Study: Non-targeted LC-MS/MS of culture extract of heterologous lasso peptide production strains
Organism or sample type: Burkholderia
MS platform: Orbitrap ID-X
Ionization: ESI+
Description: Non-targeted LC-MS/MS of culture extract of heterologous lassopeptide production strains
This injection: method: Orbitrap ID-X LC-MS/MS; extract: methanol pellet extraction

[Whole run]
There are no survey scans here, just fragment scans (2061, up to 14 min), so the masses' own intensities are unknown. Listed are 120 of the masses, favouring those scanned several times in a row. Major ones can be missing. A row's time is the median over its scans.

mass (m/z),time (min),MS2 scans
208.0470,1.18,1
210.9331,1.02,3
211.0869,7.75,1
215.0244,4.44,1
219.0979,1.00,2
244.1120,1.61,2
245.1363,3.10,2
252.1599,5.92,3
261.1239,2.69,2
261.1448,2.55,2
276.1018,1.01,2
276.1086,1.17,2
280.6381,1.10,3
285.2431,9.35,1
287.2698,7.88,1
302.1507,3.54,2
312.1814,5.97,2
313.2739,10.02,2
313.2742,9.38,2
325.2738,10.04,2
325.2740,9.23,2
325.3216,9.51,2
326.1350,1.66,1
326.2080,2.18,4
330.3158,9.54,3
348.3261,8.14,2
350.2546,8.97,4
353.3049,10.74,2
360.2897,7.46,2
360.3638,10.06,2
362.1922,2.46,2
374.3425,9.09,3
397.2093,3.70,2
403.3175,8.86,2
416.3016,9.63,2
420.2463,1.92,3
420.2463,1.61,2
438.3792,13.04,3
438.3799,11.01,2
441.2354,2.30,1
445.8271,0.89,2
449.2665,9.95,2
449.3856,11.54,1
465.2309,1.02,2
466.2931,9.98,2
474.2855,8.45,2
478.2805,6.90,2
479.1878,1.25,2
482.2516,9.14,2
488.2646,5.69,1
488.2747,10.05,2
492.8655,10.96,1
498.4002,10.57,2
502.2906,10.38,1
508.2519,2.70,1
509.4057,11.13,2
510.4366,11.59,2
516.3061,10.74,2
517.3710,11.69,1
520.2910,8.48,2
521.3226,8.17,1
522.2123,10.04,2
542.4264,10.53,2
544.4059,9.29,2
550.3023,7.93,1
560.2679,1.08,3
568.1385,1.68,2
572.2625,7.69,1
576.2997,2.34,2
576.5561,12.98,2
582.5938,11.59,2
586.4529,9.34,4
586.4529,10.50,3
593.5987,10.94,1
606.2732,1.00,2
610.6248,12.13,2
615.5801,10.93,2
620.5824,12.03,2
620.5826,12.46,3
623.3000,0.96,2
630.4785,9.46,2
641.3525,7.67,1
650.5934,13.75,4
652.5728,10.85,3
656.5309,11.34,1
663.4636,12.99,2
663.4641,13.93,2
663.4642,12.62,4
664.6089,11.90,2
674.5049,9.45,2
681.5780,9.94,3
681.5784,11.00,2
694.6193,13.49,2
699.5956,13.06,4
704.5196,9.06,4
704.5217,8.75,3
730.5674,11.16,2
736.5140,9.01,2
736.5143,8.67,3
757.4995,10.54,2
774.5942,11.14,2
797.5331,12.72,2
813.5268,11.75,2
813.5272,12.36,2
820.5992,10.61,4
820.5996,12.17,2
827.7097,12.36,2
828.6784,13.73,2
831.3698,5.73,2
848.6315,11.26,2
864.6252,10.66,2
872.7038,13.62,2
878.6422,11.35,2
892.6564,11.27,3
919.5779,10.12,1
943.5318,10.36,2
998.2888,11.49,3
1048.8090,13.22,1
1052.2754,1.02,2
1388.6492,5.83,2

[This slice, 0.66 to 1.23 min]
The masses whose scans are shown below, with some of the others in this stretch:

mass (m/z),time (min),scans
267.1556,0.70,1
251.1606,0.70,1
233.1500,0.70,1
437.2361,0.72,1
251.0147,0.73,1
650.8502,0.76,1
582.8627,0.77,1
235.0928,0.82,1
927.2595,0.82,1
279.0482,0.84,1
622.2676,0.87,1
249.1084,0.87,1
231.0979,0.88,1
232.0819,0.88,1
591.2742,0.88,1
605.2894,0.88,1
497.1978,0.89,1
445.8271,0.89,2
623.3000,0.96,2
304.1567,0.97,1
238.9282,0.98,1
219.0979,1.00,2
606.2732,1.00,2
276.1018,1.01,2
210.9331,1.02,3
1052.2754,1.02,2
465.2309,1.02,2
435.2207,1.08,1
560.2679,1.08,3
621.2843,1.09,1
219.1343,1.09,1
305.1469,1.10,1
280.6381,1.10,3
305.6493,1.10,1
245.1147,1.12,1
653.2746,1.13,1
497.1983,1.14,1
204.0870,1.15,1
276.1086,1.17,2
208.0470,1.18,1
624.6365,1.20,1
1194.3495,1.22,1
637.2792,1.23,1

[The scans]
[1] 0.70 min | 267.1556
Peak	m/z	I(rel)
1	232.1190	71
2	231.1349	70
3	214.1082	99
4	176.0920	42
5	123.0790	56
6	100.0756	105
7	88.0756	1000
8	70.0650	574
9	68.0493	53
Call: Ion C10H23N2O6+, likely [M+H]+ of C10H22N2O6; structure open. Likely class: Organooxygen compounds.
Assigned peaks: 214.1082 C10H16NO4+ (2 H2O + NH3 lost); 176.0920 C7H14NO4+ (C3H9NO2 lost); 100.0756 C5H10NO+ (C5H13NO5 lost); 88.0756 C4H10NO+ (C6H13NO5 lost); 70.0650 C4H8N+ (C6H15NO6 lost); 68.0493 C4H6N+

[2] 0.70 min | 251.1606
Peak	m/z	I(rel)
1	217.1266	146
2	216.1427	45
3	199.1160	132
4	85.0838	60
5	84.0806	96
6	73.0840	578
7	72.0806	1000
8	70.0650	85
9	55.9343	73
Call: Ion formula C10H23N2O5+; adduct and structure open. This ion alone may not settle the call.
Assigned peaks: 84.0806 C5H10N+ (C5H13NO5 lost); 72.0806 C4H10N+ (C6H13NO5 lost); 70.0650 C4H8N+ (C6H15NO5 lost)

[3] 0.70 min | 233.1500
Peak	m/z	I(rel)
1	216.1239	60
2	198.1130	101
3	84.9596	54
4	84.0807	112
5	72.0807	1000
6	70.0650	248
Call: Ion formula C10H21N2O4+; adduct and structure open.
Assigned peaks: 198.1130 C10H16NO3+ (H2O + NH3 lost); 84.0807 C5H10N+ (C5H11NO4 lost); 72.0807 C4H10N+ (C6H11NO4 lost); 70.0650 C4H8N+ (C6H13NO4 lost)
Chance of each structure for C10H22N2O5 [M+H-H2O]+: NCCCCNC1C(O)OC(CO)C(O)C1O (in silico) (0.09); NCCCCNCC(=O)C(O)C(O)C(O)CO (in silico) (0.04); none of these (0.87)

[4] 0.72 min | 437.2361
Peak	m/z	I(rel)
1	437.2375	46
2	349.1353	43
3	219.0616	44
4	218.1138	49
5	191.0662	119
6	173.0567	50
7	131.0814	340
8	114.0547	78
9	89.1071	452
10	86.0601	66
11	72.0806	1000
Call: Ion C16H33N6O8+, likely [M+H]+ of C16H32N6O8; structure open.
Assigned peaks: 437.2375 C16H33N6O8+ precursor; 349.1353 C12H21N4O8+ (C4H12N2 lost); 218.1138 C8H16N3O4+; 191.0662 C6H11N2O5+; 173.0567 C7H5N6+; 131.0814 C5H11N2O2+; 114.0547 C5H8NO2+; 89.1071 C4H13N2+; 86.0601 C4H8NO+; 72.0806 C4H10N+

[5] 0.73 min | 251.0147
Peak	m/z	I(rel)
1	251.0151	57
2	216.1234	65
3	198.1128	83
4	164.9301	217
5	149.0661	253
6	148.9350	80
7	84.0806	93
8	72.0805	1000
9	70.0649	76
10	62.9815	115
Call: Formula: undetermined. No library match.

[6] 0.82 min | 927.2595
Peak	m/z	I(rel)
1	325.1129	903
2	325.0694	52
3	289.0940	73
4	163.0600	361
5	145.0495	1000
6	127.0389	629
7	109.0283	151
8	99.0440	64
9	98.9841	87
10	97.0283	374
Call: Low-mass fragments fit 145.0495 C6H9O4+, 127.0389 C6H7O3+, 109.0283 C6H5O2+, 99.0440 C5H7O2+, 97.0283 C5H5O2+. Formula: undetermined. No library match.

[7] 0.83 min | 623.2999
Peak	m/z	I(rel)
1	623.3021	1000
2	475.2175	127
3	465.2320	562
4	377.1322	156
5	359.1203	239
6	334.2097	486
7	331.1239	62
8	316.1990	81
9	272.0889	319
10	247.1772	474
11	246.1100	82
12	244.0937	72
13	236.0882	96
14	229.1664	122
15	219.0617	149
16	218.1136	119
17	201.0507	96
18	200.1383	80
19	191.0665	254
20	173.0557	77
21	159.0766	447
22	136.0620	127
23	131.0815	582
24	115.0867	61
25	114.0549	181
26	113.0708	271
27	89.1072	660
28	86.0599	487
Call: Ion C23H43N8O12+, likely [M+H]+ of C23H42N8O12; structure open. Likely class: Carboxylic acids and derivatives.
Assigned peaks: 623.3021 C23H43N8O12+ precursor; 377.1322 C15H23NO10+•; 359.1203 C13H19N4O8+; 272.0889 C11H10N7O2+; 247.1772 C10H23N4O3+; 246.1100 C10H12N7O+; 244.0937 C10H10N7O+; 229.1664 C10H21N4O2+; 218.1136 C8H16N3O4+; 201.0507 C7H9N2O5+; 200.1383 C9H18N3O2+; 173.0557 C6H9N2O4+; 159.0766 C6H11N2O3+; 136.0620 C5H6N5+; 131.0815 C5H11N2O2+; 115.0867 C5H11N2O+; 114.0549 C5H8NO2+; 113.0708 C5H9N2O+; 89.1072 C4H13N2+; 86.0599 C4H8NO+
Chance of each structure for C23H42N8O12 [M+H]+: Malleobactin X, NCCCCNC(=O)C(CCCN(O)C=O)NC(=O)C(CO)NC(=O)C(NC(=O)C(N)CCCN(O)C=O)C(O)C(=O)O (0.18); Malleobactin B, NCCCCNC(=O)C(CCCN(O)C=O)NC(=O)C(CO)NC(=O)C(NC(=O)C(CCCNO)NC=O)C(O)C(=O)O (0.15); none of these (0.67)

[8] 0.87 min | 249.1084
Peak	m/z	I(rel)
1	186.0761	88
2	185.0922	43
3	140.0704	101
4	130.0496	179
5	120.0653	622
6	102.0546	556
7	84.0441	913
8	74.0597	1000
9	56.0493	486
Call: Ion formula C9H17N2O6+; adduct and structure open. Likely class: Carboxylic acids and derivatives.
Assigned peaks: 186.0761 C8H12NO4+ (CH5NO2 lost); 185.0922 C8H13N2O3+ (CH2O2 + H2O lost); 140.0704 C7H10NO2+ (C2H7NO4 lost); 130.0496 C5H8NO3+ (C4H9NO3 lost); 120.0653 C4H10NO3+ (C5H7NO3 lost); 102.0546 C4H8NO2+ (C5H9NO4 lost); 84.0441 C4H6NO+ (C5H11NO5 lost); 74.0597 C3H8NO+ (C6H9NO5 lost); 56.0493 C3H6N+ (C6H11NO6 lost)

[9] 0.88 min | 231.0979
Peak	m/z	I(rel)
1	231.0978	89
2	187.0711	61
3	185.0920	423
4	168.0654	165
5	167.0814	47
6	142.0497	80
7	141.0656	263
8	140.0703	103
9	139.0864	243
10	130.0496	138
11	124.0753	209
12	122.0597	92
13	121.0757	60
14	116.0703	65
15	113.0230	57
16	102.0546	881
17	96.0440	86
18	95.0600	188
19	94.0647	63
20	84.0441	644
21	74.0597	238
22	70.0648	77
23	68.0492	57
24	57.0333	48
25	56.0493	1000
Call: Ion formula C9H15N2O5+; adduct and structure open. Likely class: Carboxylic acids and derivatives.
Assigned peaks: 231.0978 C9H15N2O5+ precursor; 187.0711 C7H11N2O4+ (C2H4O lost); 185.0920 C8H13N2O3+ (CH2O2 lost); 168.0654 C8H10NO3+ (CH5NO2 lost); 167.0814 C8H11N2O2+ (CH2O2 + H2O lost); 142.0497 C6H8NO3+ (C3H7NO2 lost); 141.0656 C6H9N2O2+ (C3H6O3 lost); 140.0703 C7H10NO2+ (C2H5NO3 lost); 139.0864 C7H11N2O+ (C2H4O4 lost); 130.0496 C5H8NO3+ (C4H7NO2 lost); 124.0753 C7H10NO+ (C2H5NO4 lost); 122.0597 C7H8NO+ (C2H7NO4 lost); 121.0757 C7H9N2+ (C2H6O5 lost); 116.0703 C5H10NO2+ (C4H5NO3 lost); 113.0230 C5H5O3+ (C4H10N2O2 lost); 102.0546 C4H8NO2+ (C5H7NO3 lost); 96.0440 C5H6NO+ (C4H9NO4 lost); 95.0600 C5H7N2+ (C4H8O5 lost); 94.0647 C6H8N+ (C3H7NO5 lost); 84.0441 C4H6NO+ (C5H9NO4 lost); 74.0597 C3H8NO+ (C6H7NO4 lost); 70.0648 C4H8N+ (C5H7NO5 lost); 68.0492 C4H6N+ (C5H9NO5 lost); 57.0333 C3H5O+ (C6H10N2O4 lost); 56.0493 C3H6N+ (C6H9NO5 lost)

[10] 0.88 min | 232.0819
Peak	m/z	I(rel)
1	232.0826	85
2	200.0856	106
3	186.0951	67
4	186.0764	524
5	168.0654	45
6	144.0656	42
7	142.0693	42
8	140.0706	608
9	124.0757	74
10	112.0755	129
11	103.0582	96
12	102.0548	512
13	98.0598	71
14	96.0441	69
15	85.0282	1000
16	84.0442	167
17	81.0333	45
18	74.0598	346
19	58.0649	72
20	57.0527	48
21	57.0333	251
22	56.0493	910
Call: Ion formula C9H14NO6+; adduct and structure open. Likely class: Carboxylic acids and derivatives.
Assigned peaks: 232.0826 C9H14NO6+ precursor; 186.0764 C8H12NO4+ (CH2O2 lost); 168.0654 C8H10NO3+ (CH2O2 + H2O lost); 144.0656 C6H10NO3+ (C3H4O3 lost); 140.0706 C7H10NO2+ (C2H4O4 lost); 124.0757 C7H10NO+ (C2H4O5 lost); 112.0755 C6H10NO+ (C3H4O5 lost); 102.0548 C4H8NO2+ (C5H6O4 lost); 98.0598 C5H8NO+ (C4H6O5 lost); 96.0441 C5H6NO+ (C4H8O5 lost); 85.0282 C4H5O2+ (C5H9NO4 lost); 84.0442 C4H6NO+ (C5H8O5 lost); 81.0333 C5H5O+ (C4H9NO5 lost); 74.0598 C3H8NO+ (C6H6O5 lost); 58.0649 C3H8N+ (C6H6O6 lost); 57.0333 C3H5O+ (C6H9NO5 lost); 56.0493 C3H6N+ (C6H8O6 lost)

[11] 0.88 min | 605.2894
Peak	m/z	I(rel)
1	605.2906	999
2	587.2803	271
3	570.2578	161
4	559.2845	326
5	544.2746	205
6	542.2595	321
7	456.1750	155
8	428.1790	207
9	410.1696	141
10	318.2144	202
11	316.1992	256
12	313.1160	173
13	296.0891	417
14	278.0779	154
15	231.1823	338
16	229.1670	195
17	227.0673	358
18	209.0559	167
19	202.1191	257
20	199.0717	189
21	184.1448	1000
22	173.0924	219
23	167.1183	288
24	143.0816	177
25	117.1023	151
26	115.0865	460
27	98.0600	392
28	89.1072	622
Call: Ion formula C23H41N8O11+; adduct and structure open. This ion alone may not settle the call.
Assigned peaks: 605.2906 C23H41N8O11+ precursor; 587.2803 C23H39N8O10+ (H2O lost); 559.2845 C22H39N8O9+ (CH2O2 lost); 313.1160 C13H13N8O2+; 296.0891 C13H10N7O2+; 227.0673 C10H7N6O+; 202.1191 C8H16N3O3+; 184.1448 C9H18N3O+; 173.0924 C7H13N2O3+; 167.1183 C9H15N2O+; 143.0816 C6H11N2O2+; 117.1023 C5H13N2O+; 115.0865 C5H11N2O+; 98.0600 C5H8NO+; 89.1072 C4H13N2+

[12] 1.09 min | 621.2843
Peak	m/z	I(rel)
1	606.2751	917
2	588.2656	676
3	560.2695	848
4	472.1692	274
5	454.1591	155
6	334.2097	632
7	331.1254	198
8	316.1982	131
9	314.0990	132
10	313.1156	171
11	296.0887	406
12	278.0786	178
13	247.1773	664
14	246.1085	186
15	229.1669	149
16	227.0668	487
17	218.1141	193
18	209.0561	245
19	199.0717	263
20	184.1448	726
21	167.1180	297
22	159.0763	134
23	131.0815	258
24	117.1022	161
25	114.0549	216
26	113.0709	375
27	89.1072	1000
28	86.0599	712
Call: Ion C23H41N8O12+, likely [M+H]+ of C23H40N8O12; structure open.
Assigned peaks: 560.2695 C22H38N7O10+ (CH3NO2 lost); 316.1982 C13H26N5O4+; 313.1156 C13H13N8O2+; 278.0786 C13H8N7O+; 184.1448 C9H18N3O+; 167.1180 C9H15N2O+; 159.0763 C6H11N2O3+; 131.0815 C5H11N2O2+; 117.1022 C5H13N2O+; 114.0549 C5H8NO2+; 113.0709 C5H9N2O+; 89.1072 C4H13N2+; 86.0599 C4H8NO+

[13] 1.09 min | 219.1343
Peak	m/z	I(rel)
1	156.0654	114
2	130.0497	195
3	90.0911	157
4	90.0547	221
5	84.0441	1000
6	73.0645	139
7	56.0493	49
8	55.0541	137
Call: Ion formula C9H19N2O4+; adduct and structure open. Likely class: Carboxylic acids and derivatives.
Assigned peaks: 156.0654 C7H10NO3+; 130.0497 C5H8NO3+ (C4H11NO lost); 90.0911 C4H12NO+ (C5H7NO3 lost); 90.0547 C3H8NO2+ (C6H11NO2 lost); 84.0441 C4H6NO+ (C5H13NO3 lost); 73.0645 C4H9O+ (C5H10N2O3 lost); 56.0493 C3H6N+ (C6H13NO4 lost); 55.0541 C4H7+ (C5H12N2O4 lost)

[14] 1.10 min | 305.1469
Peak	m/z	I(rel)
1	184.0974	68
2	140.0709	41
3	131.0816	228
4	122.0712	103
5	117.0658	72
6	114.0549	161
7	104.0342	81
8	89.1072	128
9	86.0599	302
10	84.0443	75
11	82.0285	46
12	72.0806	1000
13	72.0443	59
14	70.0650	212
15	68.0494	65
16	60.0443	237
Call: Low-mass fragments fit 131.0816 C5H11N2O2+, 122.0712 C6H8N3+, 117.0658 C4H9N2O2+, 114.0549 C5H8NO2+, 104.0342 C3H6NO3+, 89.1072 C4H13N2+, 86.0599 C4H8NO+, 84.0443 C4H6NO+, 72.0806 C4H10N+, 72.0443 C3H6NO+, 70.0650 C4H8N+, 68.0494 C4H6N+, 60.0443 C2H6NO+. Possible markers: 70.0650 (proline immonium). Formula: undetermined. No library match.

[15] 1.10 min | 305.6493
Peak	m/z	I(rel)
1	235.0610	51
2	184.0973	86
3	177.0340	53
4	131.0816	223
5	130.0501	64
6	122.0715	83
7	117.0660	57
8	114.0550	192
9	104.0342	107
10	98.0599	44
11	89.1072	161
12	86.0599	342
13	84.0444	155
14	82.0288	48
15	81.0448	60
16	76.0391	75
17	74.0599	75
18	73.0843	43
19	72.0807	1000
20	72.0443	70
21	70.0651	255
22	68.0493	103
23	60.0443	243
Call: Low-mass fragments fit 104.0342 C3H6NO3+, 89.1072 C4H13N2+, 86.0599 C4H8NO+, 84.0444 C4H6NO+, 81.0448 C4H5N2+, 76.0391 C2H6NO2+, 74.0599 C3H8NO+, 72.0807 C4H10N+, 72.0443 C3H6NO+, 70.0651 C4H8N+, 68.0493 C4H6N+, 60.0443 C2H6NO+. Possible markers: 84.0444 (glutamate or glutamine fragment), 70.0651 (proline immonium). Formula: undetermined. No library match.

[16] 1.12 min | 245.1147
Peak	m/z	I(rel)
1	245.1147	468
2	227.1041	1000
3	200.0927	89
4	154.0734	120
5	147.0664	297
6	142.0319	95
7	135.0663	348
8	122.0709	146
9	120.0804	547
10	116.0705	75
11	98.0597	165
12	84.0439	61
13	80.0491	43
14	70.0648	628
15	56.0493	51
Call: Ion formula probably C11H13N6O+.
Assigned peaks: 245.1147 C11H13N6O+ precursor; 227.1041 C11H11N6+ (H2O lost); 200.0927 C10H10N5+ (CH3NO lost); 147.0664 C7H7N4+ (C4H6N2O lost); 135.0663 C6H7N4+ (C5H6N2O lost); 122.0709 C6H8N3+ (C5H5N3O lost); 120.0804 C8H10N+ (C3H3N5O lost); 98.0597 C5H8NO+ (C6H5N5 lost); 84.0439 C4H6NO+ (C7H7N5 lost); 80.0491 C5H6N+ (C6H7N5O lost); 70.0648 C4H8N+ (C7H5N5O lost); 56.0493 C3H6N+ (C8H7N5O lost)

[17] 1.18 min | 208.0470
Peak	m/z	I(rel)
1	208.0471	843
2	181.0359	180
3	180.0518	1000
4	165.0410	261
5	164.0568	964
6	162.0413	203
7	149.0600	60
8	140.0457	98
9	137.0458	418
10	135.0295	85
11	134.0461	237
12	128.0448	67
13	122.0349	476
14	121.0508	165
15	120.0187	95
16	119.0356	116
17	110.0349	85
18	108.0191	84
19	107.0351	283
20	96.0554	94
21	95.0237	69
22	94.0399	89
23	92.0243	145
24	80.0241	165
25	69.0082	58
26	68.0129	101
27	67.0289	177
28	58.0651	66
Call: Ion C7H6N5O3+, likely [M+H]+ of C7H5N5O3; structure open.
Assigned peaks: 208.0471 C7H6N5O3+ precursor; 181.0359 C6H5N4O3+ (HCN lost); 180.0518 C6H6N5O2+ (CO lost); 165.0410 C6H5N4O2+ (HNCO lost); 164.0568 C6H6N5O+ (CO2 lost); 162.0413 C6H4N5O+ (CH2O2 lost); 140.0457 C5H6N3O2+ (C2N2O lost); 137.0458 C5H5N4O+ (C2HNO2 lost); 135.0295 C5H3N4O+ (C2H3NO2 lost); 134.0461 C5H4N5+ (C2H2O3 lost); 122.0349 C5H4N3O+ (C2H2N2O2 lost); 121.0508 C5H5N4+ (C2HNO3 lost); 119.0356 C5H3N4+ (C2H3NO3 lost); 110.0349 C4H4N3O+ (C3H2N2O2 lost); 108.0191 C4H2N3O+ (C3H4N2O2 lost); 107.0351 C4H3N4+ (C3H3NO3 lost); 96.0554 C4H6N3+ (C3N2O3 lost); 95.0237 C4H3N2O+ (C3H3N3O2 lost); 94.0399 C4H4N3+ (C3H2N2O3 lost); 92.0243 C4H2N3+ (C3H4N2O3 lost); 80.0241 C3H2N3+ (C4H4N2O3 lost); 69.0082 C2HN2O+ (C5H5N3O2 lost); 68.0129 C3H2NO+ (C4H4N4O2 lost); 67.0289 C3H3N2+ (C4H3N3O3 lost)
Chance of each structure for C7H5N5O3 [M+H]+: Pterin-6-carboxylic acid, N=c1nc(O)c2nc(C(=O)O)cnc2[nH]1 (0.23); none of these (0.77)

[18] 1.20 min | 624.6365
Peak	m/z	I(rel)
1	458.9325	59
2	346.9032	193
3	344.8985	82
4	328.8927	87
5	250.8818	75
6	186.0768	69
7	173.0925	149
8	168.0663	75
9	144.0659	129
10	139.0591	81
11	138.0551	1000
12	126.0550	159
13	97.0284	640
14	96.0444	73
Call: Low-mass fragments fit 144.0659 C6H10NO3+, 138.0551 C7H8NO2+, 126.0550 C6H8NO2+, 97.0284 C5H5O2+, 96.0444 C5H6NO+. Formula: undetermined. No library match.

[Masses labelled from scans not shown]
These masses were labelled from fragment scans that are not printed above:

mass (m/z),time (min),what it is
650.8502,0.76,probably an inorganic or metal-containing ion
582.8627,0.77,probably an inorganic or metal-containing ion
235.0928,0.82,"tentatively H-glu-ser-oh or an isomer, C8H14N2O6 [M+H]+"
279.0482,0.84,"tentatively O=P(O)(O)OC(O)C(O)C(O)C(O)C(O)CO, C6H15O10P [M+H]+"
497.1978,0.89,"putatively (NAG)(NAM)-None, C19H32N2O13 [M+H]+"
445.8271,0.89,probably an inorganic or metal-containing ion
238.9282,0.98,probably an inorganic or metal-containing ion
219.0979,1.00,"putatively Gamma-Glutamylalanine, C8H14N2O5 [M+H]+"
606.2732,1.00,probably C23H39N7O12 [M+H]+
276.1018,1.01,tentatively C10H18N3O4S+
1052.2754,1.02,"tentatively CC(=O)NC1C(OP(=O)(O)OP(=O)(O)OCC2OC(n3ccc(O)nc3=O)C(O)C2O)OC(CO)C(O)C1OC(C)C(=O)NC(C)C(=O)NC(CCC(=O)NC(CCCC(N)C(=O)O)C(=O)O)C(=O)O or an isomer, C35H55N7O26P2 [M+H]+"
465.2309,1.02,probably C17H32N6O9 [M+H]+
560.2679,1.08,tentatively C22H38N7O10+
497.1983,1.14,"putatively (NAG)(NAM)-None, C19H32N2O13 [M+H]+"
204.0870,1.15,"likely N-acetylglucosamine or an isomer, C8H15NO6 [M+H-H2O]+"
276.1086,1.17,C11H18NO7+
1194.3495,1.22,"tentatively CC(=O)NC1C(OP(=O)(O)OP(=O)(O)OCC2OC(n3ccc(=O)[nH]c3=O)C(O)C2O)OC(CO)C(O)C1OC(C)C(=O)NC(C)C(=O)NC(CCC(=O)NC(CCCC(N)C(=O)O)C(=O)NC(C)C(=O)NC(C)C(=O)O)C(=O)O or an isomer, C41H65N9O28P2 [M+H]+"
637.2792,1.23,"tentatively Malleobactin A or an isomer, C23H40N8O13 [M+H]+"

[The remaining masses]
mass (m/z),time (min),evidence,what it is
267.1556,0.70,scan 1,probably C10H22N2O6 [M+H]+
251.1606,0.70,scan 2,probably C10H23N2O5+
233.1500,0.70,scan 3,C10H21N2O4+
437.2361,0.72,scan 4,probably C16H32N6O8 [M+H]+
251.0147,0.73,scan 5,unknown
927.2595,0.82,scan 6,unknown
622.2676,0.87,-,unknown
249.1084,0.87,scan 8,C9H17N2O6+
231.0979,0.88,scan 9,C9H15N2O5+
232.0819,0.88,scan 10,C9H14NO6+
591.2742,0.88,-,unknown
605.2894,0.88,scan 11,probably C23H41N8O11+
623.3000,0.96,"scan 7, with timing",probably [M+NH4]+ of the molecule that gives 606.2732 (C23H39N7O12)
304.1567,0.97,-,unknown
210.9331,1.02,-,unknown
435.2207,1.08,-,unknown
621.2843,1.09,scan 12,probably C23H40N8O12 [M+H]+
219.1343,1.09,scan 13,C9H19N2O4+
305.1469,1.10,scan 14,unknown
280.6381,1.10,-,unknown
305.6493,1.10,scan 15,unknown
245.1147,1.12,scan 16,tentatively C11H13N6O+
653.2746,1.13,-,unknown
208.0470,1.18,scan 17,probably C7H5N5O3 [M+H]+
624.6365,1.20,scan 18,unknown

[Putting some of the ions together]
- At 1.00 min, 2 masses probably come from one molecule, C23H39N7O12: 606.2732 [M+H]+ and 623.3000 [M+NH4]+.